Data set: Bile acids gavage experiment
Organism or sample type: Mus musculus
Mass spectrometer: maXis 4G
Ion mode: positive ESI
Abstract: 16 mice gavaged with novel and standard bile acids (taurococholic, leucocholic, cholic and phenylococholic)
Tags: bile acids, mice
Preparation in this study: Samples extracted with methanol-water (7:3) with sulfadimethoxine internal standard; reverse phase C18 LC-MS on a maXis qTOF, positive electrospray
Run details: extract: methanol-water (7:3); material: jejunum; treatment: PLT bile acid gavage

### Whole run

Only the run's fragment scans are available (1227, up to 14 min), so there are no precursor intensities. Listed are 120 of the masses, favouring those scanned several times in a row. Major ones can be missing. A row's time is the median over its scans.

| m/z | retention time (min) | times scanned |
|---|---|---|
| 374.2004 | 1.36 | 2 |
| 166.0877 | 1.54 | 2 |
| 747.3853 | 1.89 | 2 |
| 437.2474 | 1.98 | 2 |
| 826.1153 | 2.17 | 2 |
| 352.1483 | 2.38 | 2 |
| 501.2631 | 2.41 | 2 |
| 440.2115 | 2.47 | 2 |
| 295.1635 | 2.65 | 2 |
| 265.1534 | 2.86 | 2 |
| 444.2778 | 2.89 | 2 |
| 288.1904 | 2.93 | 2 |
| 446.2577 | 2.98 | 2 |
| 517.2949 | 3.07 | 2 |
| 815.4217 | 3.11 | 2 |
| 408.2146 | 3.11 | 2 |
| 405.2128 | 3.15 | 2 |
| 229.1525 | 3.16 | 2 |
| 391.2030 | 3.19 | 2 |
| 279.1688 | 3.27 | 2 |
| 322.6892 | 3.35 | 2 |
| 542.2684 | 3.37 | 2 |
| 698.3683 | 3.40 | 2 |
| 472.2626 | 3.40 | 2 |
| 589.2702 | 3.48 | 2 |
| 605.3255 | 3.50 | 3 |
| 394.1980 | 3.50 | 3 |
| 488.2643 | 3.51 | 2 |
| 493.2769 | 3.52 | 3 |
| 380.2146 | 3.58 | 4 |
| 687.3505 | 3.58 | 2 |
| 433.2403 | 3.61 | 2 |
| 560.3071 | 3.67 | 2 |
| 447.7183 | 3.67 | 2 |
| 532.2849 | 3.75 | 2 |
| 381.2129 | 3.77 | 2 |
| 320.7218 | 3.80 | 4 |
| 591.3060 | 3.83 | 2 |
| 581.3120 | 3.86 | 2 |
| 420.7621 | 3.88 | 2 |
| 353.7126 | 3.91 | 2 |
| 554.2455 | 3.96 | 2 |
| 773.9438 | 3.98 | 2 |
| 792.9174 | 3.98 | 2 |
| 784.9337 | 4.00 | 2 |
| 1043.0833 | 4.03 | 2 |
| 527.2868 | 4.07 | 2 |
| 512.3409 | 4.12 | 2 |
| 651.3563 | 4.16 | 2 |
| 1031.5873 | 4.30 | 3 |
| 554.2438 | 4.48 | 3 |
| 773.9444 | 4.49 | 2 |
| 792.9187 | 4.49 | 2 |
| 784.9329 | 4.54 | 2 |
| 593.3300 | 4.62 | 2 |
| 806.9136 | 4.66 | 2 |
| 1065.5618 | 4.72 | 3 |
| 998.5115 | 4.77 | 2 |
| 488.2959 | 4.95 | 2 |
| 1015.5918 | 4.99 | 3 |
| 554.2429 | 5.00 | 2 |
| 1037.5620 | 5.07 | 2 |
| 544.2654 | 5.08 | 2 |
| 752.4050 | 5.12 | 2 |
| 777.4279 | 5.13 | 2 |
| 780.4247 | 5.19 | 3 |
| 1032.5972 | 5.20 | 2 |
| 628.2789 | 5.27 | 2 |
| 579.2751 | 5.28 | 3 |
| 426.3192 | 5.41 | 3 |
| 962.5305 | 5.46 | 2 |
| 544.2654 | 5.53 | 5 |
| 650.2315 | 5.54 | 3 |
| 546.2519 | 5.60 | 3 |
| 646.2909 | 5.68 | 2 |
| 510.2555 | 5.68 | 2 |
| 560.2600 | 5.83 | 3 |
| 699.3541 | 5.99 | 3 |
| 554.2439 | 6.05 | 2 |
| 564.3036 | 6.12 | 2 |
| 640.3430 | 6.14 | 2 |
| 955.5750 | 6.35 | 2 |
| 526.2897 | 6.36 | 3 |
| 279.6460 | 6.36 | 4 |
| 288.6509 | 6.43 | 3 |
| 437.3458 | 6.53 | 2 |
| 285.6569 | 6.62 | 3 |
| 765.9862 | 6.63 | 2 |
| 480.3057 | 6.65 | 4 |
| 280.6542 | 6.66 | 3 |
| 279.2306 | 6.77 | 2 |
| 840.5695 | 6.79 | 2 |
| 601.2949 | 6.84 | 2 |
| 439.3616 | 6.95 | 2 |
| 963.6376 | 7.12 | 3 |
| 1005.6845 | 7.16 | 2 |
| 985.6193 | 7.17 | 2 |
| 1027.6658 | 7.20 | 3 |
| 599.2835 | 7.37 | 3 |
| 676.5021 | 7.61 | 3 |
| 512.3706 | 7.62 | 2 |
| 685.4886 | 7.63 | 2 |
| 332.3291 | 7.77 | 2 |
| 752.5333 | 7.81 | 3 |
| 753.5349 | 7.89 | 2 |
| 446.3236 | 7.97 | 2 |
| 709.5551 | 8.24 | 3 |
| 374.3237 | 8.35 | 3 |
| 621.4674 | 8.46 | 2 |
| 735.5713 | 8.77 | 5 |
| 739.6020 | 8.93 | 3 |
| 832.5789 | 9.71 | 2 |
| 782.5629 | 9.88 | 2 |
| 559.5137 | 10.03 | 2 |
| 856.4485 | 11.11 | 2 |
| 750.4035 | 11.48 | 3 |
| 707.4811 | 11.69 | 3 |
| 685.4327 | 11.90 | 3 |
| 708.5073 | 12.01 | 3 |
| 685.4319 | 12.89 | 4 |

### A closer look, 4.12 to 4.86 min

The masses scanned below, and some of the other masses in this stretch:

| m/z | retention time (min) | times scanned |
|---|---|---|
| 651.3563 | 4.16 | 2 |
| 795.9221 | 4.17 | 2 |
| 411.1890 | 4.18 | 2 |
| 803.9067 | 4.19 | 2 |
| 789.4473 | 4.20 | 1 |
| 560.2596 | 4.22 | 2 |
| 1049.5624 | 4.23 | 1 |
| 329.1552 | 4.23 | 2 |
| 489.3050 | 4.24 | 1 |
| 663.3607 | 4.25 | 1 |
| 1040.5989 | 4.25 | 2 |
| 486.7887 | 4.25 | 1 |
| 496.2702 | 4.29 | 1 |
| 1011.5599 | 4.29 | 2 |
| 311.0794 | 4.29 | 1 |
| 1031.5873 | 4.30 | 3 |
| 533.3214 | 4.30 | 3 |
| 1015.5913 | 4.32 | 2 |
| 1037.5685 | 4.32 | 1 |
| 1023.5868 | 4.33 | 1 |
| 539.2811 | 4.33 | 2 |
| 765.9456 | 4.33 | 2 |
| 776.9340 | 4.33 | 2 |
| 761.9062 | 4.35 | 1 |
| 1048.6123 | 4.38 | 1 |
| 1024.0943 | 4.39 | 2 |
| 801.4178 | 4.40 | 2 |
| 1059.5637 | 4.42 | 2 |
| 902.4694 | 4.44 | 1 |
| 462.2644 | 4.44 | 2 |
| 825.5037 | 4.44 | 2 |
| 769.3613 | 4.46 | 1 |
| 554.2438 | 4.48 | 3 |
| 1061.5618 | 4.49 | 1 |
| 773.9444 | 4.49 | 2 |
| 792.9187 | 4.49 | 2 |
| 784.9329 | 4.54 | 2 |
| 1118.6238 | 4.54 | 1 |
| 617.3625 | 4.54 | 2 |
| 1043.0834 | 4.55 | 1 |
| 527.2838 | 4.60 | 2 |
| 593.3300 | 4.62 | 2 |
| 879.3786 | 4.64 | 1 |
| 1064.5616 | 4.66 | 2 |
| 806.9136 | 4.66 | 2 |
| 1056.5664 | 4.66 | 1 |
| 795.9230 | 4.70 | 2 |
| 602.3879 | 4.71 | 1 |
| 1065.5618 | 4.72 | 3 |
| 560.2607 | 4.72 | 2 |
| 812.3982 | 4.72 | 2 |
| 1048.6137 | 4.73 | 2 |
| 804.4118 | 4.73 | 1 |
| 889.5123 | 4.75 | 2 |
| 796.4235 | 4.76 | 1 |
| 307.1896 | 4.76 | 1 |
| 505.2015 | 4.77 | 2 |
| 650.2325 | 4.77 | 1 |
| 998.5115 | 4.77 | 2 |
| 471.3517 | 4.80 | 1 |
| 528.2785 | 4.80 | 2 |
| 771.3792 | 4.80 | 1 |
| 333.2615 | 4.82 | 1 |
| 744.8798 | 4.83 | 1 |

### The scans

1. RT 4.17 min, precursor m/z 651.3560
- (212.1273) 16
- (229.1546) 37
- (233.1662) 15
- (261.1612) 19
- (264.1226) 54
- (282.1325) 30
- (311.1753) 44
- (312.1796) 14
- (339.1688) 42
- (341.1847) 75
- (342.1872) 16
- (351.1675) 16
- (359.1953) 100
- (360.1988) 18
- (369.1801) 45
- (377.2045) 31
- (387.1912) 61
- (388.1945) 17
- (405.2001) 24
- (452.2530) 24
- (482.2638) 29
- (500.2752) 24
C32H51N4O10+; most likely C32H50N4O10 as [M+H]+. No structure assigned.
Ranked candidates for C32H50N4O10 [M+H]+: CC(C)CC(NC(=O)C(Cc1ccccc1)NCC(=O)C(O)C(O)C(O)CO)C(=O)NC(CC(C)C)C(=O)N1CCCC1C(=O)O (in silico): 0.18; none of these: 0.82
Fragment ions: m/z 212.1273 C9H16N4O2+•; m/z 229.1546 C11H21N2O3+; m/z 233.1662 C14H21N2O+; m/z 261.1612 C15H21N2O2+; m/z 311.1753 C19H23N2O2+; m/z 377.2045 C15H29N4O7+; m/z 387.1912 C21H27N2O5+; m/z 405.2001 C16H29N4O8+; m/z 482.2638 C24H38N2O8+•; m/z 500.2752 C27H38N3O6+

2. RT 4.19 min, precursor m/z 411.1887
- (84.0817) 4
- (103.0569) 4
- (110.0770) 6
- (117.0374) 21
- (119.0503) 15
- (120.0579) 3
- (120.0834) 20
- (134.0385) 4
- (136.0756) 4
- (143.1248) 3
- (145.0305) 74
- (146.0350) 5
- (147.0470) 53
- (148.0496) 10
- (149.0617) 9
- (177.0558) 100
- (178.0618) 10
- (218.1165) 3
Ion formula C23H27N2O5+; adduct and structure open. A better scan would help confirm this. Some main peaks are unassigned, so the spectrum may be mixed.

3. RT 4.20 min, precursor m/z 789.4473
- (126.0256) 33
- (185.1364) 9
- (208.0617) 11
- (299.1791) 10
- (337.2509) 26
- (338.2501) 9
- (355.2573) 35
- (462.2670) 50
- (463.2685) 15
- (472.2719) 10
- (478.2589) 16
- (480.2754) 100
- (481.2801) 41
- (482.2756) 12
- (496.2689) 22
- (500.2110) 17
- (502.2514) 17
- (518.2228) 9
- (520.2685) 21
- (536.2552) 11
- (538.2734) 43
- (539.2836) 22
Ion formula probably C38H61N8O10+. A better scan would help confirm this.
Fragment ions: m/z 337.2509 C19H33N2O3+; m/z 500.2110 C19H30N7O9+; m/z 502.2514 C21H36N5O9+

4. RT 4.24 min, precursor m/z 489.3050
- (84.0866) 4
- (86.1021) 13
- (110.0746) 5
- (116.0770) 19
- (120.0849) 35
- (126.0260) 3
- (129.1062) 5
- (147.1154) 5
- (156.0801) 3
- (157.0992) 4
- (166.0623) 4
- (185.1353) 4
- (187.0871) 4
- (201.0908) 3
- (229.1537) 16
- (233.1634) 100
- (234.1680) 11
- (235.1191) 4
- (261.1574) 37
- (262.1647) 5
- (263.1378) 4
Ion formula C26H41N4O5+; adduct and structure open.
Fragment ions: m/z 166.0623 C7H8N3O2+; m/z 187.0871 C11H11N2O+; m/z 261.1574 C10H21N4O4+; m/z 262.1647 C12H24NO5+

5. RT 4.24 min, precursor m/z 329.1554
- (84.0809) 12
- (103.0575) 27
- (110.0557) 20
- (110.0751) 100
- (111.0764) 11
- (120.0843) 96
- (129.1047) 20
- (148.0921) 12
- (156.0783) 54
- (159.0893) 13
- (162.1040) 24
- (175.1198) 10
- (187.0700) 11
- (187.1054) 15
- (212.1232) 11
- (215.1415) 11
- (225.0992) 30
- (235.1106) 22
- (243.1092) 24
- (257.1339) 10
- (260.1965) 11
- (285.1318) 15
Fragments with one fitting formula: 84.0809 C5H10N+.

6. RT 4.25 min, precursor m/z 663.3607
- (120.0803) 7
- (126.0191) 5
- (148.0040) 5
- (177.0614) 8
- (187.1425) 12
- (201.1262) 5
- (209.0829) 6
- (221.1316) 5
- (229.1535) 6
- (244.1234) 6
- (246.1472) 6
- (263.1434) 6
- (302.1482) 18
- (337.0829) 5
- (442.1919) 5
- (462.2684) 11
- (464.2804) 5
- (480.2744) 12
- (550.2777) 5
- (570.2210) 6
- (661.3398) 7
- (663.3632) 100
Fragments with one fitting formula: 126.0191 C5H4NO3+, 120.0803 C8H10N+. Often a marker: 120.0803 (phenylalanine immonium); isomers are possible.

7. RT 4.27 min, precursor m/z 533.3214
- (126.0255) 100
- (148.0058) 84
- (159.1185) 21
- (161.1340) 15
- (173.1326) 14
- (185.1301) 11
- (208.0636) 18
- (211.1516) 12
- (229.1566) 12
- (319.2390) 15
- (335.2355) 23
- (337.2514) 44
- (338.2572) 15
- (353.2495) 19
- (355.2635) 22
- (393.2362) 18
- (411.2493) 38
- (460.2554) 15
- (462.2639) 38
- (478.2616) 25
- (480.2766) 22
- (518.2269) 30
C26H49N2O7S+; most likely C26H45NO7S as [M+NH4]+. No structure assigned.
Ranked candidates for C26H45NO7S [M+NH4]+: taurohyocholic acid, CC(CCC(=O)NCCS(=O)(=O)O)C1CCC2C3C(O)C(O)C4CC(O)CCC4(C)C3CCC12C: 0.14; CC(CCC(=O)NCCS(=O)(=O)O)C1CCC2C3(O)CCC4CC(O)CCC4(C)C3CC(O)C12C: 0.08; CC(CCC(=O)NCCS(=O)(=O)O)C1CCC2C3C(O)CC4CC(O)CCC4(C)C3(O)CCC12C: 0.04; CC(CCC(=O)NCCS(=O)(=O)O)C1CCC2(O)C3C(O)CC4CC(O)CCC4(C)C3CCC12C: 0.04; Taurocholic acid, CC(CCC(=O)NCCS(=O)(=O)O)C1CCC2C3C(O)CC4CC(O)CCC4(C)C3CC(O)C12C: 0.03; none of these: 0.67
Fragment ions: m/z 126.0255 C5H6N2S+•; m/z 148.0058 C4H6NO3S+; m/z 173.1326 C13H17+; m/z 185.1301 C9H17N2O2+; m/z 211.1516 C13H23S+; m/z 229.1566 C11H21N2O3+; m/z 319.2390 C19H31N2O2+; m/z 355.2635 C24H35O2+; m/z 411.2493 C21H35N2O6+; m/z 480.2766 C26H42NO5S+

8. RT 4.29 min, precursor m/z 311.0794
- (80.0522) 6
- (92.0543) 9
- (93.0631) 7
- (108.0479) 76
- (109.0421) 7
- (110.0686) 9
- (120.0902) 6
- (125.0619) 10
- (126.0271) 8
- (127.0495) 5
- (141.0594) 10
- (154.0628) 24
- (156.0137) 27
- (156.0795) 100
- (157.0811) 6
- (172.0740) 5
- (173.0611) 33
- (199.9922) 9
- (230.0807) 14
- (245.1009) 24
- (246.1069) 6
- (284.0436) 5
Ion formula C12H15N4O4S+; adduct and structure open. A better scan would help confirm this.

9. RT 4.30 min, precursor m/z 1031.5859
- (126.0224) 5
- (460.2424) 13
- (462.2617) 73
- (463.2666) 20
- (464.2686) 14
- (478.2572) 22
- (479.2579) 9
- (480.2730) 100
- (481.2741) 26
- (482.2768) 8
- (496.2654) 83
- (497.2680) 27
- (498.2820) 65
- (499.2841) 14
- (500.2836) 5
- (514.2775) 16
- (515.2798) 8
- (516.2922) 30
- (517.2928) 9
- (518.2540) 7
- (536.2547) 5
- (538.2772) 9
Appears at about the same time as scan 7, and the two masses fit one molecule, C26H45NO7S, as [M+NH4]+ there and [2M+H]+ here. That would make the ion C52H91N2O14S2+.
Fragment ions: m/z 126.0224 C2H8NO3S+

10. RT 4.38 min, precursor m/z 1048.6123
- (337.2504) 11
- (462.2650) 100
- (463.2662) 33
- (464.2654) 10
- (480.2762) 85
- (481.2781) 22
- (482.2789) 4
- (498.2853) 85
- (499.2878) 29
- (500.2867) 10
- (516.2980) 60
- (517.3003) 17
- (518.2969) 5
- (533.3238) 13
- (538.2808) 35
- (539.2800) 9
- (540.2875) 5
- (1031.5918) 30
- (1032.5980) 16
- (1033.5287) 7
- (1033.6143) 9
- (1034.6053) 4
Ion formula C52H94N3O14S2+; adduct and structure open. Another ion of the same compound would help confirm this.
Fragment ions: m/z 337.2504 C19H33N2O3+; m/z 1031.5918 C52H91N2O14S2+; m/z 1032.5980 C52H92N2O14S2+•; m/z 1034.6053 C51H92N3O14S2+

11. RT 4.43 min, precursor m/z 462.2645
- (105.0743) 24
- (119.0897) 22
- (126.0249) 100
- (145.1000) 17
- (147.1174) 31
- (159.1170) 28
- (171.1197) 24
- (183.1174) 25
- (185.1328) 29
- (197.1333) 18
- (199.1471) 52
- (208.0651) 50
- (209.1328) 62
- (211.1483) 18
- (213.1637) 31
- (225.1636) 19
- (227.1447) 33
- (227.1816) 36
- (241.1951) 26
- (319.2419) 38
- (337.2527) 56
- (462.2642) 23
Ion formula probably C26H40NO4S+.
Fragment ions: m/z 105.0743 C5H13S+; m/z 119.0897 C6H15S+; m/z 147.1174 C11H15+; m/z 159.1170 C12H15+; m/z 171.1197 C10H19S+; m/z 183.1174 C14H15+; m/z 185.1328 C14H17+; m/z 197.1333 C15H17+; m/z 208.0651 C7H14NO4S+; m/z 209.1328 C16H17+; m/z 211.1483 C16H19+; m/z 213.1637 C16H21+; m/z 225.1636 C17H21+; m/z 227.1447 C16H19O+; m/z 241.1951 C18H25+; m/z 319.2419 C24H31+; m/z 337.2527 C24H33O+; m/z 462.2642 precursor

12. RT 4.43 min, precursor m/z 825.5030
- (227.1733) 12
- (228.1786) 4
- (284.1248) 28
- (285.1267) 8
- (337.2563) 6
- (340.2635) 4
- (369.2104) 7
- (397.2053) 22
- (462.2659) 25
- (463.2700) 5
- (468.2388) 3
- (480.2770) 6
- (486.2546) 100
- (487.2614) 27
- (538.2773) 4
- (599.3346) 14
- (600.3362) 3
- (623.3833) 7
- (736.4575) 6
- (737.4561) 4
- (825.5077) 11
Ion formula probably C39H69N8O11+.
Fragment ions: m/z 227.1733 C8H19N8+; m/z 337.2563 C13H33N6O4+; m/z 480.2770 C18H38N7O8+; m/z 599.3346 C22H47N8O11+; m/z 737.4561 C35H61N8O9+; m/z 825.5077 precursor

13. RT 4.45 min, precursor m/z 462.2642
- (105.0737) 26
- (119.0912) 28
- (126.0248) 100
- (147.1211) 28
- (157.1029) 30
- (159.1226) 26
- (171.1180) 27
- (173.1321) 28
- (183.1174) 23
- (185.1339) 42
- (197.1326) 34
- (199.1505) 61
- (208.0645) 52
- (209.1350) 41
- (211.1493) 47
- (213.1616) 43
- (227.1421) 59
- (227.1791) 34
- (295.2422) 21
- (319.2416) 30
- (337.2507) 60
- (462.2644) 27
Ion formula probably C26H40NO4S+.

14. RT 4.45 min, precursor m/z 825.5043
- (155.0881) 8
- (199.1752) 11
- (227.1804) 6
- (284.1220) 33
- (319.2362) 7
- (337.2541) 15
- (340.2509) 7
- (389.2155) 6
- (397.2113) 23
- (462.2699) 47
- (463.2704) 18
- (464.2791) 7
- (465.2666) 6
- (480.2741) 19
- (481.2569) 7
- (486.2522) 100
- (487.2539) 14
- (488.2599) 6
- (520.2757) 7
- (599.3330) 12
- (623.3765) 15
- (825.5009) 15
Ion formula probably C39H69N8O11+. A better scan would help confirm this.
Fragment ions: m/z 227.1804 C17H23+; m/z 337.2541 C24H33O+; m/z 464.2791 C24H38N3O6+; m/z 480.2741 C24H38N3O7+; m/z 599.3330 C28H47N4O10+; m/z 825.5009 precursor

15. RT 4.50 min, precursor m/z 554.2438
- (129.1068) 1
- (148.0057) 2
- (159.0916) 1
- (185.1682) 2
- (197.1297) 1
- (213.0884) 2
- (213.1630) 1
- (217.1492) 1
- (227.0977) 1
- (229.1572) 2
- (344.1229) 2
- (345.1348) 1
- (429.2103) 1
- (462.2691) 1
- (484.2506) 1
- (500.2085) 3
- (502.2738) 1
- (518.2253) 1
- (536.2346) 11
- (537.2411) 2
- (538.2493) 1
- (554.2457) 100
Fragments with one fitting formula: 159.0916 C10H11N2+.

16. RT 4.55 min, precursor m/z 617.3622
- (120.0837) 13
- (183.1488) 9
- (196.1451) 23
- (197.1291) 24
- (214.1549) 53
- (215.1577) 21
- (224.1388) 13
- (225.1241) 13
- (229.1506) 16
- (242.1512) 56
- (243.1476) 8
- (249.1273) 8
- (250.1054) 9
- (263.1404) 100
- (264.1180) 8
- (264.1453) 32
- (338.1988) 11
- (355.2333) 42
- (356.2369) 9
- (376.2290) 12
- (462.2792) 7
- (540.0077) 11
C31H49N6O7+; most likely C31H48N6O7 as [M+H]+. No structure assigned.
Fragment ions: m/z 183.1488 C10H19N2O+; m/z 196.1451 C10H18N3O+; m/z 197.1291 C10H17N2O2+; m/z 214.1549 C10H20N3O2+; m/z 225.1241 C11H17N2O3+; m/z 242.1512 C11H20N3O3+; m/z 249.1273 C18H17O+; m/z 263.1404 C14H19N2O3+; m/z 355.2333 C17H31N4O4+; m/z 376.2290 C25H30NO2+; m/z 462.2792 C28H36N3O3+

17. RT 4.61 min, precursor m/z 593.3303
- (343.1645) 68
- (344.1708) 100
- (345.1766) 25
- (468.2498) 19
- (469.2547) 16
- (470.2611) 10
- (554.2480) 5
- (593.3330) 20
C33H45N4O6+; most likely C33H44N4O6 as [M+H]+. No structure assigned.
Ranked candidates for C33H44N4O6 [M+H]+: CCC1=C(C)C(=O)NC1CC1=NC(=Cc2[nH]c(CC3NC(=O)C(CC)C3C)c(C)c2CCC(=O)O)C(CCC(=O)O)=C1C (in silico): 0.12; CCC=C(C)C(Cc1[nH]c(C=C2N=C(CC3NC(=O)C(C)=C3CC)C(C)=C2CCC(=O)O)c(CCC(=O)O)c1C)NC=O: 0.04; none of these: 0.84
Fragment ions: m/z 343.1645 C19H23N2O4+; m/z 344.1708 C14H24N4O6+•; m/z 468.2498 C26H34N3O5+; m/z 593.3330 precursor

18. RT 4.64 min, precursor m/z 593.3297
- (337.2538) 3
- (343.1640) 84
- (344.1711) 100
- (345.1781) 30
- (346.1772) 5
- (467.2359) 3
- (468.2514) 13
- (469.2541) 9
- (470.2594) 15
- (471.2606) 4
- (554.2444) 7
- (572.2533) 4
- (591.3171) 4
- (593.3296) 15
C33H45N4O6+; most likely C33H44N4O6 as [M+H]+. No structure assigned.
Ranked candidates for C33H44N4O6 [M+H]+: CCC1=C(C)C(=O)NC1CC1=NC(=Cc2[nH]c(CC3NC(=O)C(CC)C3C)c(C)c2CCC(=O)O)C(CCC(=O)O)=C1C (in silico): 0.12; CCC=C(C)C(Cc1[nH]c(C=C2N=C(CC3NC(=O)C(C)=C3CC)C(C)=C2CCC(=O)O)c(CCC(=O)O)c1C)NC=O: 0.04; none of these: 0.84
Fragment ions: m/z 343.1640 C14H23N4O6+; m/z 344.1711 C14H24N4O6+•; m/z 345.1781 C14H25N4O6+; m/z 468.2514 C26H34N3O5+; m/z 470.2594 C30H34N2O3+•; m/z 593.3296 precursor

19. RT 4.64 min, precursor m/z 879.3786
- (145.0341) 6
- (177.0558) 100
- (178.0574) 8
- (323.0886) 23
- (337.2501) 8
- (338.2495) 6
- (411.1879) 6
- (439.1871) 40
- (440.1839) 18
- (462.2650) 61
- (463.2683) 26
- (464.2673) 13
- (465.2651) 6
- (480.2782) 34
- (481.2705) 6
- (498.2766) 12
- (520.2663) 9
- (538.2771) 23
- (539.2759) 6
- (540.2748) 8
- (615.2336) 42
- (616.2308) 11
Ion formula probably C48H55N4O12+. A better scan would help confirm this.
Fragment ions: m/z 177.0558 C10H9O3+; m/z 323.0886 C14H15N2O7+; m/z 337.2501 C19H33N2O3+; m/z 338.2495 C23H32NO+; m/z 439.1871 C24H27N2O6+; m/z 440.1839 C23H26N3O6+; m/z 481.2705 C28H37N2O5+; m/z 498.2766 C31H36N3O3+

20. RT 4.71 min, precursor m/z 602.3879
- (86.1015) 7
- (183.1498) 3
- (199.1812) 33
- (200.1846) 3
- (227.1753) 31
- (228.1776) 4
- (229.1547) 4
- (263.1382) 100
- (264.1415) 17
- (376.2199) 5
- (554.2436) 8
C32H52N5O6+; most likely C32H51N5O6 as [M+H]+. No structure assigned. Likely class: Polypeptides.
Ranked candidates for C32H51N5O6 [M+H]+: CCC(C)C(N)C(=O)NC(C(=O)NC(C(=O)N1CCCC1C(=O)NC(Cc1ccccc1)C(=O)O)C(C)CC)C(C)CC (in silico): 0.11; none of these: 0.89
Fragment ions: m/z 199.1812 C11H23N2O+; m/z 227.1753 C12H23N2O2+; m/z 376.2199 C15H30N5O6+

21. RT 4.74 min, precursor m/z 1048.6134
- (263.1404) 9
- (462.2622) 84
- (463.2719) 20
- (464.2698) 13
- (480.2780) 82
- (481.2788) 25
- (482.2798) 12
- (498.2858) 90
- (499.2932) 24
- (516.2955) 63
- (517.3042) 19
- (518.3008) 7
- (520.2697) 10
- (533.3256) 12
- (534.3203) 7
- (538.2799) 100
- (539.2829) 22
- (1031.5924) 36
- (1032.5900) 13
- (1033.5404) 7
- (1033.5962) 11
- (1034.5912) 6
Ion formula C52H94N3O14S2+; adduct and structure open. Another ion of the same compound would help confirm this.
Fragment ions: m/z 263.1404 C14H19N2O3+; m/z 1031.5924 C52H91N2O14S2+; m/z 1032.5900 C51H90N3O14S2+

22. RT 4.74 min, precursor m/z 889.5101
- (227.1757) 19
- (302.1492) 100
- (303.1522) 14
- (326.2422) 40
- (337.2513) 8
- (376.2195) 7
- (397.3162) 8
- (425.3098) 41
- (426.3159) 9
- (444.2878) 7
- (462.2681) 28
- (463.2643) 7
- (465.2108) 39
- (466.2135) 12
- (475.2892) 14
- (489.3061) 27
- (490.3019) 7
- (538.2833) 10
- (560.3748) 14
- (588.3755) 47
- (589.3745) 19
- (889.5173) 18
Tentatively CC(C)CC(N)C(=O)NC(CC(C)C)C(=O)NC(C(=O)NC(C(=O)NC(Cc1ccc(O)cc1)C(=O)N1CCCC1C(=O)NC(Cc1c[nH]c2ccccc12)C(=O)O)C(C)C)C(C)C or a related isomer (C47H68N8O9, [M+H]+).
Fragment ions: m/z 227.1757 C12H23N2O2+; m/z 326.2422 C12H32N5O5+; m/z 337.2513 C19H33N2O3+; m/z 376.2195 C15H30N5O6+; m/z 889.5173 precursor

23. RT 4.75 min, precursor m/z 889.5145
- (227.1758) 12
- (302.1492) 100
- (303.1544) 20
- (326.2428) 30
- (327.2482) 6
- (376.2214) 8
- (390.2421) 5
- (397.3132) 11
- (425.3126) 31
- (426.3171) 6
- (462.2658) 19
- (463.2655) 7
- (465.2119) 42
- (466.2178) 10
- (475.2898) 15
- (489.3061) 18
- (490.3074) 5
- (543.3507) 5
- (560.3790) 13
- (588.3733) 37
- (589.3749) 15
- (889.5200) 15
Tentatively CC(C)CC(N)C(=O)NC(CC(C)C)C(=O)NC(C(=O)NC(C(=O)NC(Cc1ccc(O)cc1)C(=O)N1CCCC1C(=O)NC(Cc1c[nH]c2ccccc12)C(=O)O)C(C)C)C(C)C or a related isomer (C47H68N8O9, [M+H]+).
Fragment ions: m/z 227.1758 C12H23N2O2+; m/z 889.5200 precursor

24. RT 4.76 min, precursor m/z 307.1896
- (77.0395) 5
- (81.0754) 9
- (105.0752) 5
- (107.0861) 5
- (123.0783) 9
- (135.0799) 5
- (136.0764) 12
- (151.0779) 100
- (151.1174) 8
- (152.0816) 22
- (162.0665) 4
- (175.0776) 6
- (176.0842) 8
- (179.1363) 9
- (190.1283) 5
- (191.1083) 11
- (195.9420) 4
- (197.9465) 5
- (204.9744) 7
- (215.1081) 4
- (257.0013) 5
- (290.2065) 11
C18H27O4+; most likely C18H26O4 as [M+H]+. No structure assigned. Some main peaks are unassigned, so the spectrum may be mixed.

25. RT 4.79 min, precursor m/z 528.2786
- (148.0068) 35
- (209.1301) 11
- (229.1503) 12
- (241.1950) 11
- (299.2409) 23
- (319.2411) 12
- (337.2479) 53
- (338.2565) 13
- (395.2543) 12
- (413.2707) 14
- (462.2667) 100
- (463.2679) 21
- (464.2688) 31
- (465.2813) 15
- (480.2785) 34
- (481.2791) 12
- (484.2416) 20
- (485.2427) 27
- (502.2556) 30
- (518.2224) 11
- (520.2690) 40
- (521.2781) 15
Losses from the precursor: CH4S to 480.2785, CH2O2 + H2O to 464.2688.

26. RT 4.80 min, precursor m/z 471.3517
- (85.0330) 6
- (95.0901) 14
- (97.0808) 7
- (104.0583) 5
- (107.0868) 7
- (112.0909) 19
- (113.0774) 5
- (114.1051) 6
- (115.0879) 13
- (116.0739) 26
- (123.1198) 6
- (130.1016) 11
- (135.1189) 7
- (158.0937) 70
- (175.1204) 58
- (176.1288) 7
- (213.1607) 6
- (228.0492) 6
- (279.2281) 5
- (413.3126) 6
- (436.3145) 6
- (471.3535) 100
C24H47N4O5+; most likely C24H46N4O5 as [M+H]+. No structure assigned.
Ranked candidates for C24H46N4O5 [M+H]+: N=C(N)NCCCC(NC(=O)CCCCCCCCCCCCCCCCC(=O)O)C(=O)O (in silico): 0.12; none of these: 0.88
Fragment ions: m/z 107.0868 C8H11+; m/z 115.0879 C5H11N2O+; m/z 158.0937 C6H12N3O2+; m/z 175.1204 C6H15N4O2+; m/z 176.1288 C8H18NO3+; m/z 213.1607 C11H21N2O2+; m/z 279.2281 C13H31N2O4+; m/z 413.3126 C21H41N4O4+; m/z 471.3535 precursor

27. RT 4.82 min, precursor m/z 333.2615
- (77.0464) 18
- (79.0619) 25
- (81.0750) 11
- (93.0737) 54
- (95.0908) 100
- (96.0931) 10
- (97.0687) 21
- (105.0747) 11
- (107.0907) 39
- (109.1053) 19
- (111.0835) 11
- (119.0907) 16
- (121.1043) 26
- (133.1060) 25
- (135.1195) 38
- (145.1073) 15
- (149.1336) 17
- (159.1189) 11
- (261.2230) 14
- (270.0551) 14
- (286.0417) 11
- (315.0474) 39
Fragments with one fitting formula: 149.1336 C11H17+.

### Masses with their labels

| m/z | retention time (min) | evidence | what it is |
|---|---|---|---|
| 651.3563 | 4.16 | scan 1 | probably C32H50N4O10 [M+H]+ |
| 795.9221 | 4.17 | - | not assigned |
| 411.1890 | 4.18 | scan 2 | probably C23H27N2O5+ (the spectrum may be mixed) |
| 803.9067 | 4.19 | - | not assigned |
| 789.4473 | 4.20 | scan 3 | tentatively C38H61N8O10+ |
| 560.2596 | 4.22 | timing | probably [M+2Na-H]+ of the molecule that gives 533.3214 (C26H45NO7S) |
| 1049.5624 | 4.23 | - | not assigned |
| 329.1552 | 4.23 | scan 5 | not assigned |
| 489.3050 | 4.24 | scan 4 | C26H41N4O5+ |
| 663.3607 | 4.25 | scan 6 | not assigned |
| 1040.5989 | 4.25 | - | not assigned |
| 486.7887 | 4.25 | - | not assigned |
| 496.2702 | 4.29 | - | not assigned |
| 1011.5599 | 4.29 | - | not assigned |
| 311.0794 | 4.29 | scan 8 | probably C12H15N4O4S+ |
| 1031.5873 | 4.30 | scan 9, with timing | probably [2M+H]+ of the molecule that gives 533.3214 (C26H45NO7S) |
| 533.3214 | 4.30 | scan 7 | probably C26H45NO7S [M+NH4]+ |
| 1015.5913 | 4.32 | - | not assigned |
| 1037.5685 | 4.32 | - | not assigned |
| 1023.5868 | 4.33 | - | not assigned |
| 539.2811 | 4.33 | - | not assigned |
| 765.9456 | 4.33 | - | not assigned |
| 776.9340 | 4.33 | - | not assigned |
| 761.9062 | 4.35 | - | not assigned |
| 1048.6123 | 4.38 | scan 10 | probably C52H94N3O14S2+ |
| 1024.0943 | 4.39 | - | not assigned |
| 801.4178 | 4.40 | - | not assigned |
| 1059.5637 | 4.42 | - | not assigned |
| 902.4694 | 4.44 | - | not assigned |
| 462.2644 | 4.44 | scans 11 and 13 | tentatively C26H40NO4S+ |
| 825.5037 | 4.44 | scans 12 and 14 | tentatively C39H69N8O11+ |
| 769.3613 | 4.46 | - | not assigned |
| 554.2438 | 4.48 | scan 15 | not assigned |
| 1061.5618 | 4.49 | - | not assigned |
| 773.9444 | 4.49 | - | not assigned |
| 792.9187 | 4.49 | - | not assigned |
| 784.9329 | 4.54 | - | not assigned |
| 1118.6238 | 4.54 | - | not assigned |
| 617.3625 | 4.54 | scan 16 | probably C31H48N6O7 [M+H]+ |
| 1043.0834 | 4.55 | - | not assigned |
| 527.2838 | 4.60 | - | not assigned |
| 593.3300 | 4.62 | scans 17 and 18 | probably C33H44N4O6 [M+H]+ |
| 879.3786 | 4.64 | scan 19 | tentatively C48H55N4O12+ |
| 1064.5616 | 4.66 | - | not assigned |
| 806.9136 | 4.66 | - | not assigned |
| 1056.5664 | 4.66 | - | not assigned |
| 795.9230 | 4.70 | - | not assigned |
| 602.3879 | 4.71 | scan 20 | probably C32H51N5O6 [M+H]+ |
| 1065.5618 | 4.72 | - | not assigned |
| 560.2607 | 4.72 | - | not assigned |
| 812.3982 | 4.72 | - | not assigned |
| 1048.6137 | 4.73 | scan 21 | probably C52H94N3O14S2+ |
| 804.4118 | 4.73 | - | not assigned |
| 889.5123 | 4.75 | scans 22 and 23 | tentatively CC(C)CC(N)C(=O)NC(CC(C)C)C(=O)NC(C(=O)NC(C(=O)NC(Cc1ccc(O)cc1)C(=O)N1CCCC1C(=O)NC(Cc1c[nH]c2ccccc12)C(=O)O)C(C)C)C(C)C or an isomer, C47H68N8O9 [M+H]+ |
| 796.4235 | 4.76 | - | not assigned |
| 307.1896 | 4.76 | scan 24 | probably C18H26O4 [M+H]+ (the spectrum may be mixed) |
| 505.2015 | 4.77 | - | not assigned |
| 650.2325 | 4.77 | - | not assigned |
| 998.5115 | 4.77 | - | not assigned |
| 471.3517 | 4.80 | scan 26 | probably C24H46N4O5 [M+H]+ |
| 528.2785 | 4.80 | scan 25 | not assigned |
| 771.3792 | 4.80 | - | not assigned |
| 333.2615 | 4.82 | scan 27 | not assigned |
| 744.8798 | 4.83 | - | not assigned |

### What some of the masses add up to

- At 4.30 min, 3 masses probably come from one molecule, C26H45NO7S: 533.3214 [M+NH4]+, 560.2596 [M+2Na-H]+ and 1031.5873 [2M+H]+.